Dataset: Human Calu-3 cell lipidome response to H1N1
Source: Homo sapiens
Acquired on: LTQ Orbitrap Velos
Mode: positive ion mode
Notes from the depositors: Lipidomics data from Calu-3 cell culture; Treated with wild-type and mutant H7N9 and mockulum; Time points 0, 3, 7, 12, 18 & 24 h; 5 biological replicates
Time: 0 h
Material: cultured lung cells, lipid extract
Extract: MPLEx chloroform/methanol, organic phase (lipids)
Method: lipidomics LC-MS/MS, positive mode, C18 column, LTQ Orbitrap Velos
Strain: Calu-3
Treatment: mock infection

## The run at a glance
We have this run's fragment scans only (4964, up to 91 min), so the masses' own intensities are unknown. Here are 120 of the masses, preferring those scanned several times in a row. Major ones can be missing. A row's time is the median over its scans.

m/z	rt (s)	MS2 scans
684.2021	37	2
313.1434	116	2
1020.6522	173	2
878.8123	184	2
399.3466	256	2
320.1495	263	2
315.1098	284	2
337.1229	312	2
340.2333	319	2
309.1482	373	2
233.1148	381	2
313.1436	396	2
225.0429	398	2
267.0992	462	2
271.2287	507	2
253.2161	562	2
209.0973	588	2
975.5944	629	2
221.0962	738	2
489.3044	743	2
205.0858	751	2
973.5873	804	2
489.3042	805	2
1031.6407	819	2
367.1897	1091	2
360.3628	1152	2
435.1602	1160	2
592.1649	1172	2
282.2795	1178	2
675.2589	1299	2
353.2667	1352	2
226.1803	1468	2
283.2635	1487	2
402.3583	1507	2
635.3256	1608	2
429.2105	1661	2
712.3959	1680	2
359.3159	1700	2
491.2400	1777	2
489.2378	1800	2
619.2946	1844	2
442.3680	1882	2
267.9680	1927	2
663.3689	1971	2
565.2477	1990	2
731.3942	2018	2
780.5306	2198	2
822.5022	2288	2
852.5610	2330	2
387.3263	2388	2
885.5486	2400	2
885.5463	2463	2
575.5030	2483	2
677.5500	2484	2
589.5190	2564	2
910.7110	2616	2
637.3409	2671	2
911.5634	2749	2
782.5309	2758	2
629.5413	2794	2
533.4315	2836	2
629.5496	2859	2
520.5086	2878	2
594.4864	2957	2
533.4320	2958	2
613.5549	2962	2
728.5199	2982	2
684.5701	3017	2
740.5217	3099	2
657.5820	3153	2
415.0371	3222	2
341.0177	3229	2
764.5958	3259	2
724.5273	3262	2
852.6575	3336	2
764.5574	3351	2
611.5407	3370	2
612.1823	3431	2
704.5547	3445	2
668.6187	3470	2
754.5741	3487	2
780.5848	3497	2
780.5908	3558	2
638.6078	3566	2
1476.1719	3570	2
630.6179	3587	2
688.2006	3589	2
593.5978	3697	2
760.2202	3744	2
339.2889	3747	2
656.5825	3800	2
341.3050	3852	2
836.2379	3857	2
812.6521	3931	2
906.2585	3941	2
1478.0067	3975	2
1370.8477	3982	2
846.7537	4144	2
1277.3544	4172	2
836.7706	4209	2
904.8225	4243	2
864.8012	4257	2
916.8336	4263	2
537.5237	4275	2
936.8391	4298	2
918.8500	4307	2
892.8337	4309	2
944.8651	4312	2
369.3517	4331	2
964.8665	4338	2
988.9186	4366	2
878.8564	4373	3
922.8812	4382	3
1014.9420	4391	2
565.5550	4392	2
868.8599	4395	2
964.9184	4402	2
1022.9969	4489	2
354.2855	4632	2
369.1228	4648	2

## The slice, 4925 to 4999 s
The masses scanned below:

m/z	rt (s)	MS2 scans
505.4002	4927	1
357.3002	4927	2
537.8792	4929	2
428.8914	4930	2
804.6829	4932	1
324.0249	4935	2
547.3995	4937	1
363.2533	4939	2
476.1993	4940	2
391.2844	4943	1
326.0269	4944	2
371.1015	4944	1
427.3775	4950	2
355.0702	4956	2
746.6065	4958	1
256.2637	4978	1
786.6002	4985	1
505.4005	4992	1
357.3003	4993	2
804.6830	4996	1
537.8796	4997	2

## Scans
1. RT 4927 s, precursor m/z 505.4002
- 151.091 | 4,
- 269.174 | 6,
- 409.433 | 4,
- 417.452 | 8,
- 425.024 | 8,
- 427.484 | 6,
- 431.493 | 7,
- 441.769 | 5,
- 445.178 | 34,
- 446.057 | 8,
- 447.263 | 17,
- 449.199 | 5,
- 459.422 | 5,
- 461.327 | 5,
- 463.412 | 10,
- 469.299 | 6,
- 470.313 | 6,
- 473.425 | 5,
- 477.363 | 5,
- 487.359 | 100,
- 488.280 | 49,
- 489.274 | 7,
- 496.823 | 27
Ion formula probably C30H53N2O4+. A better scan would help confirm this. Much of the strong signal is not assigned to this ion.

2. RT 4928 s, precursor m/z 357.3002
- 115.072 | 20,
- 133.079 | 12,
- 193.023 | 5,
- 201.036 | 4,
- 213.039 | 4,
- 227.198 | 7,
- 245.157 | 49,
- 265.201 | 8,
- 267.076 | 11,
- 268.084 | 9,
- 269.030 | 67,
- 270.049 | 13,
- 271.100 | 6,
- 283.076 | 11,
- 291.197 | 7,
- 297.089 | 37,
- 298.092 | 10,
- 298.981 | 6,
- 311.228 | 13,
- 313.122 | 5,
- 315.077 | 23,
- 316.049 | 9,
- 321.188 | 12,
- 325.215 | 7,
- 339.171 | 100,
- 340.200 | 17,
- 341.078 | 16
Ion formula probably C21H41O4+. A better scan would help confirm this. Much of the strong signal is not assigned to this ion.

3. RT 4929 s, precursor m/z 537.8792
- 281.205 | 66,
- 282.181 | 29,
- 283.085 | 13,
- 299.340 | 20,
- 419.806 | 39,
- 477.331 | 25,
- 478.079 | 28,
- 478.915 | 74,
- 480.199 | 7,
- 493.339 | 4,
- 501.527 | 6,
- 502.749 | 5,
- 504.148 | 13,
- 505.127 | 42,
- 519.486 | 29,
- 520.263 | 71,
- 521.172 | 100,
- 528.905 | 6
Likely inorganic or metal-containing ion. A better scan would help confirm this. Estimated probability 0.78.

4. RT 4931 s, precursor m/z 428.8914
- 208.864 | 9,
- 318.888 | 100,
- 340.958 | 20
Ion formula C9H16Cl6O4P+; adduct and structure open. A better scan would help confirm this.

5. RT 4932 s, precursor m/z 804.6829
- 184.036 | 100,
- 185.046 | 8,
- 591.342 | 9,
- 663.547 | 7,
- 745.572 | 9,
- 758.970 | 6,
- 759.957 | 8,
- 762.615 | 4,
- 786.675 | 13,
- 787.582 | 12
Ion formula probably C46H95NO7P+. A better scan would help confirm this. Estimated probability 0.72.
Peak formulas, by exact mass:
786.675 C46H93NO6P+ loss of H2O
184.036 C4H11NO5P+

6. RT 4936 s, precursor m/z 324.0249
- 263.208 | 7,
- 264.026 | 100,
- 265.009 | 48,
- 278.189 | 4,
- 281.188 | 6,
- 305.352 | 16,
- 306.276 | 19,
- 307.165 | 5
Likely inorganic or metal-containing ion. A better scan would help confirm this. Estimated probability 0.78.

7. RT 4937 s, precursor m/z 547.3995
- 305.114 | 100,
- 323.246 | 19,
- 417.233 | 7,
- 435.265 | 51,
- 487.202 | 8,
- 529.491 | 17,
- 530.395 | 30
Ion formula C33H55O6+; adduct and structure open. A better scan would help confirm this. Much of the strong signal is not assigned to this ion.

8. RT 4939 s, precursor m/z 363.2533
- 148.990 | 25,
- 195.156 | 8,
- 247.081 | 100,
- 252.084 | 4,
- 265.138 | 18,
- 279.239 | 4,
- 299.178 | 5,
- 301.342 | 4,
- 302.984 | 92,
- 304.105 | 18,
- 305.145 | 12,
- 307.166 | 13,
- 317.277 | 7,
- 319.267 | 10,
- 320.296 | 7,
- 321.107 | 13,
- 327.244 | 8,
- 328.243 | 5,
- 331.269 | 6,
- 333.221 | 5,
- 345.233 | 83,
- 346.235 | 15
Ion formula probably C22H35O4+. A better scan would help confirm this. Much of the strong signal is not assigned to this ion.

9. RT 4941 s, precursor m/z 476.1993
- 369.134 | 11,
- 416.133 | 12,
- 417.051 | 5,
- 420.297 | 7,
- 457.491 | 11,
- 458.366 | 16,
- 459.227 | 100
Likely siloxane background ion. A better scan would help confirm this. Estimated probability 0.93.

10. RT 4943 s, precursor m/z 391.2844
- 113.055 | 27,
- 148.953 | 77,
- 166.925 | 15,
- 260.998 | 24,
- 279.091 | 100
Ion formula probably C24H39O4+. A better scan would help confirm this. Much of the strong signal is not assigned to this ion.

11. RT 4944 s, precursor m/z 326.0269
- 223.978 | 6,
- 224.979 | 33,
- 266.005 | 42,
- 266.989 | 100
Likely inorganic or metal-containing ion. A better scan would help confirm this. Estimated probability 0.78.

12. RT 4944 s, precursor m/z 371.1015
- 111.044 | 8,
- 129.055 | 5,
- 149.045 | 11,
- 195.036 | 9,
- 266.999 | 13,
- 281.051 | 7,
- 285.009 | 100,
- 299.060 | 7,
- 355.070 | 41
By mass alone: 129.055 C6H9O3+, 111.044 C6H7O2+. Formula: undetermined. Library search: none.

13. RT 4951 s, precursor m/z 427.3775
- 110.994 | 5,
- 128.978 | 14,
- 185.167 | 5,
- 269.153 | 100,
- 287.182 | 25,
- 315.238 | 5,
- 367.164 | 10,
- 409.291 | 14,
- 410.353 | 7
Ion formula C26H51O4+; adduct and structure open. A better scan would help confirm this. Much of the strong signal is not assigned to this ion.

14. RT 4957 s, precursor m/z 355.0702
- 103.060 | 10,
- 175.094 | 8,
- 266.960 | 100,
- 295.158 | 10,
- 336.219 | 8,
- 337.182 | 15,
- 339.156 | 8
Likely siloxane background ion. A better scan would help confirm this. Estimated probability 0.93.

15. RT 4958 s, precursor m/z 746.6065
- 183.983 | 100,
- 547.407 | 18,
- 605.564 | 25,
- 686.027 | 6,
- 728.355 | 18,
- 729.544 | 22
Ion formula probably C42H85NO7P+. A better scan would help confirm this. Much of the strong signal is not assigned to this ion.

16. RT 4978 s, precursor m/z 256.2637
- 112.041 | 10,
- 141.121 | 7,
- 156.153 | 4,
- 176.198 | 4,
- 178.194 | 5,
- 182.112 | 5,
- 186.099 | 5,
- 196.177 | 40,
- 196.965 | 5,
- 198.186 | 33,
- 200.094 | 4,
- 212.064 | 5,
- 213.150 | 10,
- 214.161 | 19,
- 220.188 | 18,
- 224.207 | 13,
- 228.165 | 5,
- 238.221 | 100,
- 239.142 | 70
Ion formula probably C16H34NO+. Much of the strong signal is not assigned to this ion.

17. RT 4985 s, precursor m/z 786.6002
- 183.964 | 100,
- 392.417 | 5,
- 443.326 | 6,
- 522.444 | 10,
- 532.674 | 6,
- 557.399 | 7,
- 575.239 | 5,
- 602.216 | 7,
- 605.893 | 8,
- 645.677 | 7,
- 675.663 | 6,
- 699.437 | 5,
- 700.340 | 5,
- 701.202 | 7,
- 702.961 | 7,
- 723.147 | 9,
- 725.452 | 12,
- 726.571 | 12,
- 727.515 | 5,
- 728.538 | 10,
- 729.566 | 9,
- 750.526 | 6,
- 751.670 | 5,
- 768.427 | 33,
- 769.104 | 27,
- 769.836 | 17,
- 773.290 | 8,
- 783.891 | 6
Ion formula probably C44H85NO8P+. Estimated probability 0.64. Class: Glycerophospholipids.
Peak formulas, by exact mass:
183.964 C2H3NO7P+

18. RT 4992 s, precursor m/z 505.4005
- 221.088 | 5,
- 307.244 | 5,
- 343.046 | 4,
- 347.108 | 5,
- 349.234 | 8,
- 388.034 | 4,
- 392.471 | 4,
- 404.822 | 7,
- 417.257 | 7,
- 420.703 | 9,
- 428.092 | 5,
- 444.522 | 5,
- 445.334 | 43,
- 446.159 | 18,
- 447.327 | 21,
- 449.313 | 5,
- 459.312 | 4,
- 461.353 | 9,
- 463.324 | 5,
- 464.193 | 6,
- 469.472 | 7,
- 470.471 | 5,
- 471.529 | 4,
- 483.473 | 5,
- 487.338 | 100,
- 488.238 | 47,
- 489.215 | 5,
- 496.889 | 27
Ion formula probably C30H53N2O4+. A better scan would help confirm this.

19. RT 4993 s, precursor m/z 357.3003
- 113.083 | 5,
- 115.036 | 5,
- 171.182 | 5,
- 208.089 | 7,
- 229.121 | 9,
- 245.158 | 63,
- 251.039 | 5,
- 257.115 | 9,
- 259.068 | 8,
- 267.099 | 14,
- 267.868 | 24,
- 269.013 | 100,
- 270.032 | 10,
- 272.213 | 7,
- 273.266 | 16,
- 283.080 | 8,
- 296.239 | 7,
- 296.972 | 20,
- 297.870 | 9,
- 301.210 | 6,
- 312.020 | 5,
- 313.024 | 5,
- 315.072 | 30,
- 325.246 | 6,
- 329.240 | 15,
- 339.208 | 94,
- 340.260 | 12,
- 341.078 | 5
Ion formula probably C21H41O4+. A better scan would help confirm this. Much of the strong signal is not assigned to this ion.

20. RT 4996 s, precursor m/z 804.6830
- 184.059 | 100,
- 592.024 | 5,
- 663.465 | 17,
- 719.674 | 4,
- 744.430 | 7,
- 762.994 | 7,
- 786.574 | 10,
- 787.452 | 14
Ion formula probably C46H95NO7P+. A better scan would help confirm this.

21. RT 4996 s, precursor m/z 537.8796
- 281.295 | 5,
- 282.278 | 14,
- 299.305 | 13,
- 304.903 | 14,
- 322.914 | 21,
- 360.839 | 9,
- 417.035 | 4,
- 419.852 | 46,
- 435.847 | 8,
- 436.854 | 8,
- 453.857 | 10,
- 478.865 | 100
Likely inorganic or metal-containing ion. Estimated probability 0.80.

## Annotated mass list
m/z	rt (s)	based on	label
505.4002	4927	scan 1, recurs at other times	tentatively C30H53N2O4+ (the spectrum may be mixed) (perhaps background, or a peak's tail)
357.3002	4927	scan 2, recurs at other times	tentatively C21H41O4+ (the spectrum may be mixed) (perhaps background, or a peak's tail)
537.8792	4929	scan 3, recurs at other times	probably an inorganic or metal-containing ion (perhaps background, or a peak's tail)
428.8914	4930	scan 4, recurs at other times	probably C9H16Cl6O4P+ (perhaps background, or a peak's tail)
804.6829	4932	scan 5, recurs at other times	tentatively C46H95NO7P+ (perhaps background, or a peak's tail)
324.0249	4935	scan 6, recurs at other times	probably an inorganic or metal-containing ion (perhaps background, or a peak's tail)
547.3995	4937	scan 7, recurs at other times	probably C33H55O6+ (the spectrum may be mixed) (perhaps background, or a peak's tail)
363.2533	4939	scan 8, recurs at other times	tentatively C22H35O4+ (the spectrum may be mixed) (perhaps background, or a peak's tail)
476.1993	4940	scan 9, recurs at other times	probably a siloxane background ion (perhaps background, or a peak's tail)
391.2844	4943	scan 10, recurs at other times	tentatively C24H39O4+ (the spectrum may be mixed) (perhaps background, or a peak's tail)
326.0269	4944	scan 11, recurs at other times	probably an inorganic or metal-containing ion (perhaps background, or a peak's tail)
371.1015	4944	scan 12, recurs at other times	unassigned (perhaps background, or a peak's tail)
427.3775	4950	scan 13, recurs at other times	probably C26H51O4+ (the spectrum may be mixed) (perhaps background, or a peak's tail)
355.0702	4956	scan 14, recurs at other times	probably a siloxane background ion (perhaps background, or a peak's tail)
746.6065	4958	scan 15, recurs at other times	tentatively C42H85NO7P+ (the spectrum may be mixed) (perhaps background, or a peak's tail)
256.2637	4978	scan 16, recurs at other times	tentatively C16H34NO+ (the spectrum may be mixed) (perhaps background, or a peak's tail)
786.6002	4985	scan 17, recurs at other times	tentatively C44H85NO8P+ (perhaps background, or a peak's tail)
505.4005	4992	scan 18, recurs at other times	tentatively C30H53N2O4+ (perhaps background, or a peak's tail)
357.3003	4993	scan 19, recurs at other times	tentatively C21H41O4+ (the spectrum may be mixed) (perhaps background, or a peak's tail)
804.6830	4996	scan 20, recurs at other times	tentatively C46H95NO7P+ (perhaps background, or a peak's tail)
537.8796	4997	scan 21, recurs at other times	probably an inorganic or metal-containing ion (perhaps background, or a peak's tail)